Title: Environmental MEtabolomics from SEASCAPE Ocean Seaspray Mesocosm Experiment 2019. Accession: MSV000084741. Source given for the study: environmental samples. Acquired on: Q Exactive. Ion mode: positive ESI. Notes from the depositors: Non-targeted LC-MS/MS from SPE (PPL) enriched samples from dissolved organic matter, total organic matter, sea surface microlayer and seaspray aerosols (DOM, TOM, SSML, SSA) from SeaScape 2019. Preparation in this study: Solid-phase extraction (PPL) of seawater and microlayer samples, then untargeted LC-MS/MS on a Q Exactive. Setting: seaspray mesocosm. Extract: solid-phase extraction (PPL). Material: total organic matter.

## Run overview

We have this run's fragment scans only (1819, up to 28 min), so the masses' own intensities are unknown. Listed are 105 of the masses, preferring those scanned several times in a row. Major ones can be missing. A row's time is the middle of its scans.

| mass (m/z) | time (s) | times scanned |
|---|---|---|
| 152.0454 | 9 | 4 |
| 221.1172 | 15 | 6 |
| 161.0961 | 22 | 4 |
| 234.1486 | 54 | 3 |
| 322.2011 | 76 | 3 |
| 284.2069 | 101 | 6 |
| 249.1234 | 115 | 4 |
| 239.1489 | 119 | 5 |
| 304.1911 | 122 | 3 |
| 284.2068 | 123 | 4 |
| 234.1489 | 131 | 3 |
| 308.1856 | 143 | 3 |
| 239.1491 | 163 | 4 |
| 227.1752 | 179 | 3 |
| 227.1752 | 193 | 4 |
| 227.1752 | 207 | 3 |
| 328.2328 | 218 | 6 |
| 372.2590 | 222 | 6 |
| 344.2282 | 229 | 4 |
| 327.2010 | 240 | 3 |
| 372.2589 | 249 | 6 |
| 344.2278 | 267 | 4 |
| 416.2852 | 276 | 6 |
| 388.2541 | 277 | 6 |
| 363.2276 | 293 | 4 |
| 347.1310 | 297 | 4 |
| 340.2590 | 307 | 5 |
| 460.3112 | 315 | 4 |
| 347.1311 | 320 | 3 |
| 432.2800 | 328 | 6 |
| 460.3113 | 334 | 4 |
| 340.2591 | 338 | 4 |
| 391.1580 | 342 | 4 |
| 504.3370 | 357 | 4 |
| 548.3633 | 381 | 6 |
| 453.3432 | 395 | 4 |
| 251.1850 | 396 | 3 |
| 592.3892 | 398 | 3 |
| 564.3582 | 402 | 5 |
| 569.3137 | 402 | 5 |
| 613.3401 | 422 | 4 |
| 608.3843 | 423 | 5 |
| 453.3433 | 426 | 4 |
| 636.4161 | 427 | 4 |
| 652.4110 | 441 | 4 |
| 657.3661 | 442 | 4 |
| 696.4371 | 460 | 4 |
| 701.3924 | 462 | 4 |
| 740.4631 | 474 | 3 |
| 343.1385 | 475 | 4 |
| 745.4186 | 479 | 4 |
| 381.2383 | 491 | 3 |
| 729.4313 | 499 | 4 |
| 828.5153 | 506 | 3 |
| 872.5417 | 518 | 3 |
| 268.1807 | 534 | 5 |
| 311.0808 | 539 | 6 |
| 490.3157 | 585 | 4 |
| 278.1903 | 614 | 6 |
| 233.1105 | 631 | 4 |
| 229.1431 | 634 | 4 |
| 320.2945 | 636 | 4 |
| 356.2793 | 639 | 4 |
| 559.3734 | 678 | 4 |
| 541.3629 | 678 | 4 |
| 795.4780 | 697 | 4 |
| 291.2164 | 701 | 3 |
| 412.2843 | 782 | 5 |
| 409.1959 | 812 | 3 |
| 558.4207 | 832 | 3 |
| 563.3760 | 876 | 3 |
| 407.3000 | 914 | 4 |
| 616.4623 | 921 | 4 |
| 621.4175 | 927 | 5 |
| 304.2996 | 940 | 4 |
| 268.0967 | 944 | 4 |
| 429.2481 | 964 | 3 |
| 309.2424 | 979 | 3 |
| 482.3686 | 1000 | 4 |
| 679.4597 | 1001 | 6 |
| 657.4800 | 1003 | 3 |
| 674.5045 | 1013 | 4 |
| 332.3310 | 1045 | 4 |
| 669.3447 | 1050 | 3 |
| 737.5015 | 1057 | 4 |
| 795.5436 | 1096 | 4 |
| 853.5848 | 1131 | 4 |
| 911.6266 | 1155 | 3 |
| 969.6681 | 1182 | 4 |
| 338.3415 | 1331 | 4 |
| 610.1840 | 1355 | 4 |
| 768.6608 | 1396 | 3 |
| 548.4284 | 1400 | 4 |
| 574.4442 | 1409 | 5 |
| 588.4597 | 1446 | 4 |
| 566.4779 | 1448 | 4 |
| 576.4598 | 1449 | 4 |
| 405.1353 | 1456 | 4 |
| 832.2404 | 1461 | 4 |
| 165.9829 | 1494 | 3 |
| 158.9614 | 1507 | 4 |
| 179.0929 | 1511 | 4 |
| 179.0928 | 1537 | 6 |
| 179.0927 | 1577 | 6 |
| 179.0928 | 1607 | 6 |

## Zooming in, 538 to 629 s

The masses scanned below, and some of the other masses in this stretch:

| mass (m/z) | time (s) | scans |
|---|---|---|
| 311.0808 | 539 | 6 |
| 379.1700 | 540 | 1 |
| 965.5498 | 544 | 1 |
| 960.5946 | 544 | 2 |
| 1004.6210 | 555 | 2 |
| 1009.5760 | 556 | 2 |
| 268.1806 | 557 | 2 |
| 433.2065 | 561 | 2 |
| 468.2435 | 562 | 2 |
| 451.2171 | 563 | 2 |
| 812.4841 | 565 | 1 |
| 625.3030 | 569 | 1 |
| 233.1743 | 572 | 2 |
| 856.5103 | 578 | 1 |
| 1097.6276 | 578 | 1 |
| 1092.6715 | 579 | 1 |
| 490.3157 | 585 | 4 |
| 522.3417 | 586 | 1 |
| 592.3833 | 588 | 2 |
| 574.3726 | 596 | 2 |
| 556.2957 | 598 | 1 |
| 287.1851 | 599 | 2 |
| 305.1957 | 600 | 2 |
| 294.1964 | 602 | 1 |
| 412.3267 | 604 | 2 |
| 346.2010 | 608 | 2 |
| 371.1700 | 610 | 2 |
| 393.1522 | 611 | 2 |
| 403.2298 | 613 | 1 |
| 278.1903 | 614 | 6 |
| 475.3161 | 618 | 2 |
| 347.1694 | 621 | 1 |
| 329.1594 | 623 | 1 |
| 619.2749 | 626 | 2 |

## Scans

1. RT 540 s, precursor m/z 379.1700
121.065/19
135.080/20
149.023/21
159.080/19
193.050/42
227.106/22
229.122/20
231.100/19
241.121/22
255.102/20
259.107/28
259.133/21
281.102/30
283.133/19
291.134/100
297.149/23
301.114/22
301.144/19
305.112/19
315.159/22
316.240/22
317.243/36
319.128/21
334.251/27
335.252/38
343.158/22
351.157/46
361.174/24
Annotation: Small ions: 149.023 C8H5O3+, 135.080 C9H11O+, 121.065 C8H9O+. Commonly read as 149.023 (phthalate), though other structures fit.

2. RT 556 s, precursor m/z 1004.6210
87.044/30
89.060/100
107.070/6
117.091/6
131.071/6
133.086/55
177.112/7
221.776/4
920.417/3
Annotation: [M+NH4]+ of C44H90O23, probably OCCOCCOCCOCCOCCOCCOCCOCCOCCOCCOCCOCCOCCOCCOCCOCCOCCOCCOCCOCCOCCOCCO. Class: Organooxygen compounds.
Ranked candidates for C44H90O23 [M+NH4]+:
  0.75 OCCOCCOCCOCCOCCOCCOCCOCCOCCOCCOCCOCCOCCOCCOCCOCCOCCOCCOCCOCCOCCOCCO
  0.25 none of these
Annotated peaks:
  177.112 C8H17O4+
  133.086 C6H13O3+
  131.071 C6H11O3+
  117.091 C6H13O2+
  107.070 C4H11O3+
  89.060 C4H9O2+
  87.044 C4H7O2+

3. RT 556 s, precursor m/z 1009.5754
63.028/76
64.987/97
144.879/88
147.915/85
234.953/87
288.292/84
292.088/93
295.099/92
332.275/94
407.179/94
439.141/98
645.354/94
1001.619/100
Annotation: Appears at about the same time as scan 2, and together they fit one molecule, C44H90O23, as [M+NH4]+ there and [M+Na]+ here. So this ion is probably C44H90NaO23+.

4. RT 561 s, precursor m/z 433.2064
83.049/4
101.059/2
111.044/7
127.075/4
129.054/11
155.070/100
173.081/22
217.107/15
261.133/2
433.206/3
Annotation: [M+H]+ of C20H32O10; a weak lead is 1,4,7,14,17,20-hexaoxacyclohexacosane-8,13,21,26-tetrone, O=C1CCCCC(=O)OCCOCCOC(=O)CCCCC(=O)OCCOCCO1 or something close to it. Class: Carboxylic acids and derivatives.
Ranked candidates for C20H32O10 [M+H]+:
  0.39 1,4,7,14,17,20-hexaoxacyclohexacosane-8,13,21,26-tetrone, O=C1CCCCC(=O)OCCOCCOC(=O)CCCCC(=O)OCCOCCO1
  0.61 none of these
Annotated peaks:
  433.206 precursor
  217.107 C10H17O5+
  173.081 C8H13O4+
  155.070 C8H11O3+
  129.054 C6H9O3+
  111.044 C6H7O2+

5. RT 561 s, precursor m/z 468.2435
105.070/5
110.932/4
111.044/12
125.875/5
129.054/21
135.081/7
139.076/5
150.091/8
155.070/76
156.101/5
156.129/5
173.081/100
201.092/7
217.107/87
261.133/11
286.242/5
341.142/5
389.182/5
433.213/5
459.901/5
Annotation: Likely formula C20H34O11 ([M+NH4]+, ion C20H38NO11+). Class: Carboxylic acids and derivatives.
Ranked candidates for C20H34O11 [M+NH4]+:
  0.07 O=C(O)CCCCC(=O)OCCOCCOCCOCCOC(=O)CCCCC(=O)O
  0.05 O=C(CCCCC(=O)OCCOCCOC(=O)CCCCC(=O)OCCO)OCCO (in silico)
  0.88 none of these
Annotated peaks:
  261.133 C12H21O6+
  217.107 C10H17O5+
  173.081 C8H13O4+
  156.101 C8H14NO2+
  155.070 C8H11O3+
  150.091 C9H12NO+
  139.076 C8H11O2+
  135.081 C9H11O+
  129.054 C6H9O3+
  111.044 C6H7O2+
  105.070 C8H9+

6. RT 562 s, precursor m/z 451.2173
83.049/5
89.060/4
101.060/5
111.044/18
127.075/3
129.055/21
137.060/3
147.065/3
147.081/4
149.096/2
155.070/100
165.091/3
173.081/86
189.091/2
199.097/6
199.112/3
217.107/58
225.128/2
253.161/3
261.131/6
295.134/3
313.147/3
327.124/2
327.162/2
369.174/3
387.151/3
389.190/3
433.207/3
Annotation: Elutes with scan 5, and together they fit one molecule, C20H34O11, as [M+NH4]+ there and [M+H]+ here. So this ion is probably C20H35O11+.
Ranked candidates for C20H34O11 [M+H]+:
  0.08 O=C(O)CCCCC(=O)OCCOCCOC(=O)CCCCC(=O)OCCOCCO (in silico)
  0.06 O=C(CCCCC(=O)OCCOCCOC(=O)CCCCC(=O)OCCO)OCCO (in silico)
  0.86 none of these
Annotated peaks:
  217.107 C10H17O5+
  173.081 C8H13O4+
  155.070 C8H11O3+
  129.055 C6H9O3+
  111.044 C6H7O2+
  101.060 C5H9O2+
  89.060 C4H9O2+
  83.049 C5H7O+

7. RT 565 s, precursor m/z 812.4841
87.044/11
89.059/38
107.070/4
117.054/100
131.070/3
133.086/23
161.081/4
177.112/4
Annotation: [M+NH4]+ of C35H70O19; best candidate, uncertain: COC(=O)COCCOCCOCCOCCOCCOCCOCCOCCOCCOCCOCCOCCOCCOCCOCCOCCO. Class: Carboxylic acids and derivatives.
Ranked candidates for C35H70O19 [M+NH4]+:
  0.64 COC(=O)COCCOCCOCCOCCOCCOCCOCCOCCOCCOCCOCCOCCOCCOCCOCCOCCO
  0.04 O=C(O)CCOCCOCCOCCOCCOCCOCCOCCOCCOCCOCCOCCOCCOCCOCCOCCOCCO
  0.32 none of these
Annotated peaks:
  161.081 C7H13O4+
  133.086 C6H13O3+
  117.054 C5H9O3+
  89.059 C4H9O2+
  87.044 C4H7O2+

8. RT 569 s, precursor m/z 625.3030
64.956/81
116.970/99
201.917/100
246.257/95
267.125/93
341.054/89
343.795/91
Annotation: Ion formula probably C26H50NaO15+. Another ion of the same compound would help confirm this.

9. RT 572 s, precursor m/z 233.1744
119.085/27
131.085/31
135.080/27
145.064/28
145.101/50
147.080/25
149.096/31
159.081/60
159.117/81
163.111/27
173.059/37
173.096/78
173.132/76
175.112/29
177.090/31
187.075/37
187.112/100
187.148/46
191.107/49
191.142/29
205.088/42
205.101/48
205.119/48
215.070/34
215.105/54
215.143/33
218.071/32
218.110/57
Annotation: No annotation.

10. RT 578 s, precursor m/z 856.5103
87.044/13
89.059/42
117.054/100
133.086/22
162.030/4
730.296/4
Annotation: [M+NH4]+ of C37H74O20; best candidate, uncertain: COC(=O)COCCOCCOCCOCCOCCOCCOCCOCCOCCOCCOCCOCCOCCOCCOCCOCCOCCO. Class: Carboxylic acids and derivatives.
Ranked candidates for C37H74O20 [M+NH4]+:
  0.52 COC(=O)COCCOCCOCCOCCOCCOCCOCCOCCOCCOCCOCCOCCOCCOCCOCCOCCOCCO
  0.07 O=C(O)CCOCCOCCOCCOCCOCCOCCOCCOCCOCCOCCOCCOCCOCCOCCOCCOCCOCCO
  0.41 none of these
Annotated peaks:
  133.086 C6H13O3+
  117.054 C5H9O3+
  89.059 C4H9O2+
  87.044 C4H7O2+

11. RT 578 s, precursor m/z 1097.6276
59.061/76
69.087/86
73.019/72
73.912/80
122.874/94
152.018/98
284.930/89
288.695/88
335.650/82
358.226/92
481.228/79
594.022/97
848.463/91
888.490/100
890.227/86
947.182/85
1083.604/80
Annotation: Ion formula probably C48H98NaO25+. Another ion of the same compound would help confirm this.

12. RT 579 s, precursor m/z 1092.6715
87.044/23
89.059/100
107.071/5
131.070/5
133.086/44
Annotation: [M+NH4]+ of C48H98O25, probably OCCOCCOCCOCCOCCOCCOCCOCCOCCOCCOCCOCCOCCOCCOCCOCCOCCOCCOCCOCCOCCOCCOCCOCCO.
Ranked candidates for C48H98O25 [M+NH4]+:
  0.70 OCCOCCOCCOCCOCCOCCOCCOCCOCCOCCOCCOCCOCCOCCOCCOCCOCCOCCOCCOCCOCCOCCOCCOCCO
  0.30 none of these
Annotated peaks:
  133.086 C6H13O3+
  131.070 C6H11O3+
  107.071 C4H11O3+
  89.059 C4H9O2+
  87.044 C4H7O2+

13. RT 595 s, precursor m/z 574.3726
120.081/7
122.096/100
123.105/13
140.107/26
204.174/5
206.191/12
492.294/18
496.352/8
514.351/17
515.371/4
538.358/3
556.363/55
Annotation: The ion is best explained as C33H52NO7+.
Annotated peaks:
  556.363 C33H50NO6+ loss of H2O
  514.351 C31H48NO5+ loss of C2H4O2
  492.294 C27H42NO7+ loss of C6H10
  206.191 C14H24N+
  204.174 C14H22N+
  140.107 C8H14NO+
  122.096 C8H12N+
  120.081 C8H10N+

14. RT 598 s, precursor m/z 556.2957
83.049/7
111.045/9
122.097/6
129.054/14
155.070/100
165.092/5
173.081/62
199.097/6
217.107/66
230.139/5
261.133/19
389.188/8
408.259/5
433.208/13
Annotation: Likely formula C24H42O13 ([M+NH4]+, ion C24H46NO13+). Class: Carboxylic acids and derivatives.
Ranked candidates for C24H42O13 [M+NH4]+:
  0.18 O=C(CCCCC(=O)OCCOCCOC(=O)CCCCC(=O)OCCOCCO)OCCOCCO (in silico)
  0.82 none of these
Annotated peaks:
  408.259 C19H38NO8+
  261.133 C12H21O6+
  230.139 C11H20NO4+
  217.107 C10H17O5+
  173.081 C8H13O4+
  165.092 C10H13O2+
  155.070 C8H11O3+
  129.054 C6H9O3+
  111.045 C6H7O2+
  83.049 C5H7O+

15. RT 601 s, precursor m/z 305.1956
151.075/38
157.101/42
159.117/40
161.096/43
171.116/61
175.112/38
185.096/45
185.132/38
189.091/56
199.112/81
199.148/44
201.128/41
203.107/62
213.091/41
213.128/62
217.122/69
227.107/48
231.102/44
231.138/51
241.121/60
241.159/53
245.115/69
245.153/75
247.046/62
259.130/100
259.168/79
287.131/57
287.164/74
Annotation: Ion formula probably C15H29O6+. A better scan would help confirm this.

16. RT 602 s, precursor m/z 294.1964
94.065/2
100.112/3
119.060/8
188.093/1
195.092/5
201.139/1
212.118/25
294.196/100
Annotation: Likely formula C19H23N3 ([M+H]+, ion C19H24N3+). Class: Benzene and substituted derivatives.
Ranked candidates for C19H23N3 [M+H]+:
  0.30 2-cyclohexyl-1,3-diphenylguanidine, c1ccc(NC(=NC2CCCCC2)Nc2ccccc2)cc1
  0.70 none of these
Annotated peaks:
  294.196 precursor
  212.118 C13H14N3+ loss of C6H10
  195.092 C13H11N2+ loss of C6H13N
  119.060 C7H7N2+
  100.112 C6H14N+
  94.065 C6H8N+

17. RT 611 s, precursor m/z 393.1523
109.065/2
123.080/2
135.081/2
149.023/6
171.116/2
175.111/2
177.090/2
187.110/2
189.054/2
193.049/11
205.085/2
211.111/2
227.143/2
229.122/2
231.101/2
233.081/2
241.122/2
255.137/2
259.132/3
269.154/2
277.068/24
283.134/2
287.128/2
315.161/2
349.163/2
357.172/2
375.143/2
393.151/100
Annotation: Likely formula C18H26O8 ([M+Na]+, ion C18H26NaO8+). Class: Benzene and substituted derivatives. A better scan would help confirm this.
Annotated peaks:
  393.151 precursor
  277.068 C12H14NaO6+
  259.132 C16H19O3+
  255.137 C17H19O2+
  241.122 C16H17O2+
  233.081 C13H13O4+
  231.101 C14H15O3+
  229.122 C15H17O2+
  227.143 C16H19O+
  211.111 C15H15O+
  205.085 C12H13O3+
  193.049 C10H9O4+
  189.054 C11H9O3+
  177.090 C11H13O2+
  175.111 C12H15O+
  171.116 C13H15+
  149.023 C8H5O3+
  135.081 C9H11O+
  123.080 C8H11O+
  109.065 C7H9O+

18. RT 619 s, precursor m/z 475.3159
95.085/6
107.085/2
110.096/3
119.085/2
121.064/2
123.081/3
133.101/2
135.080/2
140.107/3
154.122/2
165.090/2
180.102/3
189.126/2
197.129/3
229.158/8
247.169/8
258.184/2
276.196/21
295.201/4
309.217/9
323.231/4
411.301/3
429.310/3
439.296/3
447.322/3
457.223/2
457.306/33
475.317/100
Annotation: Ion formula C27H43N2O5+; adduct and structure open.
Annotated peaks:
  475.317 precursor
  457.306 C27H41N2O4+ loss of H2O
  447.322 C26H43N2O4+ loss of CO
  439.296 C27H39N2O3+ loss of 2 H2O
  429.310 C26H41N2O3+ loss of CH2O2
  411.301 C26H39N2O2+ loss of CH2O2 + H2O
  309.217 C17H29N2O3+
  295.201 C16H27N2O3+
  276.196 C17H26NO2+
  258.184 C17H24NO+
  247.169 C16H23O2+
  229.158 C16H21O+
  197.129 C10H17N2O2+
  189.126 C13H17O+
  180.102 C10H14NO2+
  165.090 C10H13O2+
  154.122 C9H16NO+
  140.107 C8H14NO+
  135.080 C9H11O+
  133.101 C10H13+
  123.081 C8H11O+
  121.064 C8H9O+
  119.085 C9H11+
  110.096 C7H12N+
  107.085 C8H11+
  95.085 C7H11+

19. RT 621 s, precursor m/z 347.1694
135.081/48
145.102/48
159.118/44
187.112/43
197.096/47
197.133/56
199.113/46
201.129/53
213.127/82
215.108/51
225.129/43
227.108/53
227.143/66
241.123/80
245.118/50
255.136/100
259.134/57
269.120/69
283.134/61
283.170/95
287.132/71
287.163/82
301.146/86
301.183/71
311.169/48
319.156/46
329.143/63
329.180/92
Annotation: Ion formula C16H27O8+; adduct and structure open. A better scan would help confirm this.

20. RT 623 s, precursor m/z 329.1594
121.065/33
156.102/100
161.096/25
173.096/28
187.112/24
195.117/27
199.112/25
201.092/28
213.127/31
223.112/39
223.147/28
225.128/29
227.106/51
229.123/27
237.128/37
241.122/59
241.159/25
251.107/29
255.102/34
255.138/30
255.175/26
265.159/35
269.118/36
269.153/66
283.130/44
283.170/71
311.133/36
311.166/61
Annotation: Ion formula probably C16H25O7+. A better scan would help confirm this.

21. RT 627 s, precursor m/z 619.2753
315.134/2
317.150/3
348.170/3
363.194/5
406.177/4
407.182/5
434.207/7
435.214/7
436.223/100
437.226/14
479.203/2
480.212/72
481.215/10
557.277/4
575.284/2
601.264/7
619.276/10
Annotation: Likely formula C33H38N4O8 ([M+H]+, ion C33H39N4O8+). Class: Tetrapyrroles and derivatives.
Annotated peaks:
  619.276 precursor
  601.264 C33H37N4O7+ loss of H2O
  480.212 C26H30N3O6+
  436.223 C25H30N3O4+
  434.207 C25H28N3O4+

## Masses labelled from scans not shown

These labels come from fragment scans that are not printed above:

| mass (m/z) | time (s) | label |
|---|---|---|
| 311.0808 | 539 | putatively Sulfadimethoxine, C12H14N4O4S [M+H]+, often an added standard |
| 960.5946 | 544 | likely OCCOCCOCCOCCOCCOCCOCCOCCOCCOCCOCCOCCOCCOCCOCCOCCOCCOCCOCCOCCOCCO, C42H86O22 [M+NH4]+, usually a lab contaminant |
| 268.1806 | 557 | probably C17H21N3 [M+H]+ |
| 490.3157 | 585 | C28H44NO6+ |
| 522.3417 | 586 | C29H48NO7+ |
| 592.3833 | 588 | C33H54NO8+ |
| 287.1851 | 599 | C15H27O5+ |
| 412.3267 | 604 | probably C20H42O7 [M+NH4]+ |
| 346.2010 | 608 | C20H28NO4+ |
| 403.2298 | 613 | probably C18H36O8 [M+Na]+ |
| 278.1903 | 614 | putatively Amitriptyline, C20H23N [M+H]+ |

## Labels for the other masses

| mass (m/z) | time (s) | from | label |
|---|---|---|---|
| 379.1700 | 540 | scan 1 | unknown |
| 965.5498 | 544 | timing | probably [M+Na]+ of the molecule that gives 960.5946 (C42H86O22), usually a lab contaminant |
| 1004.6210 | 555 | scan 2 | likely OCCOCCOCCOCCOCCOCCOCCOCCOCCOCCOCCOCCOCCOCCOCCOCCOCCOCCOCCOCCOCCOCCO, C44H90O23 [M+NH4]+, usually a lab contaminant |
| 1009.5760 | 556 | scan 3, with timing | probably [M+Na]+ of the molecule that gives 1004.6210 (C44H90O23), usually a lab contaminant |
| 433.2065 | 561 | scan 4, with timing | tentatively 1,4,7,14,17,20-hexaoxacyclohexacosane-8,13,21,26-tetrone or an isomer, C20H32O10 [M+H]+, usually a lab contaminant, though it may just be [M+H-H2O]+ of the molecule that gives 451.2171 (C20H34O11) |
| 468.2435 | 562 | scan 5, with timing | probably [M+NH4]+ of the molecule that gives 451.2171 (C20H34O11) |
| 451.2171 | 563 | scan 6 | probably C20H34O11 [M+H]+ |
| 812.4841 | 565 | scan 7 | tentatively COC(=O)COCCOCCOCCOCCOCCOCCOCCOCCOCCOCCOCCOCCOCCOCCOCCOCCO, C35H70O19 [M+NH4]+, usually a lab contaminant |
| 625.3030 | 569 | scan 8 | tentatively C26H50NaO15+ |
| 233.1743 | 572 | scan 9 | unknown |
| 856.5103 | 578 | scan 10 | tentatively COC(=O)COCCOCCOCCOCCOCCOCCOCCOCCOCCOCCOCCOCCOCCOCCOCCOCCOCCO, C37H74O20 [M+NH4]+, usually a lab contaminant |
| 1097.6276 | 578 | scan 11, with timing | probably [M+Na]+ of the molecule that gives 1092.6715 (C48H98O25), usually a lab contaminant |
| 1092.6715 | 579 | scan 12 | likely OCCOCCOCCOCCOCCOCCOCCOCCOCCOCCOCCOCCOCCOCCOCCOCCOCCOCCOCCOCCOCCOCCOCCOCCO, C48H98O25 [M+NH4]+, usually a lab contaminant |
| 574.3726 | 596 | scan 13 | C33H52NO7+ |
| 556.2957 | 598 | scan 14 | probably C24H42O13 [M+NH4]+ |
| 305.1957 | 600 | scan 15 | tentatively C15H29O6+ |
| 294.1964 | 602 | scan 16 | probably C19H23N3 [M+H]+ |
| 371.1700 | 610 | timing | probably [M+H]+ of the molecule that gives 393.1522 (C18H26O8) |
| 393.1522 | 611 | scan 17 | probably C18H26O8 [M+Na]+ |
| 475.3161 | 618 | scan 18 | C27H43N2O5+ |
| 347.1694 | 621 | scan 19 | probably C16H27O8+ |
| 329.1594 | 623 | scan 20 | tentatively C16H25O7+ |
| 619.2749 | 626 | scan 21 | probably C33H38N4O8 [M+H]+ |

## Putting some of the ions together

- At 544 s, 2 masses probably come from one molecule, likely OCCOCCOCCOCCOCCOCCOCCOCCOCCOCCOCCOCCOCCOCCOCCOCCOCCOCCOCCOCCOCCO (C42H86O22), usually a lab contaminant: 960.5946 [M+NH4]+ and 965.5498 [M+Na]+.
- At 555 s, 2 masses probably come from one molecule, likely OCCOCCOCCOCCOCCOCCOCCOCCOCCOCCOCCOCCOCCOCCOCCOCCOCCOCCOCCOCCOCCOCCO (C44H90O23), usually a lab contaminant: 1004.6210 [M+NH4]+ and 1009.5760 [M+Na]+.
- At 563 s, 2 masses probably come from one molecule, C20H34O11: 451.2171 [M+H]+ and 468.2435 [M+NH4]+.
- At 579 s, 2 masses probably come from one molecule, likely OCCOCCOCCOCCOCCOCCOCCOCCOCCOCCOCCOCCOCCOCCOCCOCCOCCOCCOCCOCCOCCOCCOCCOCCO (C48H98O25), usually a lab contaminant: 1092.6715 [M+NH4]+ and 1097.6276 [M+Na]+.
- At 611 s, 2 masses probably come from one molecule, C18H26O8: 393.1522 [M+Na]+ and 371.1700 [M+H]+.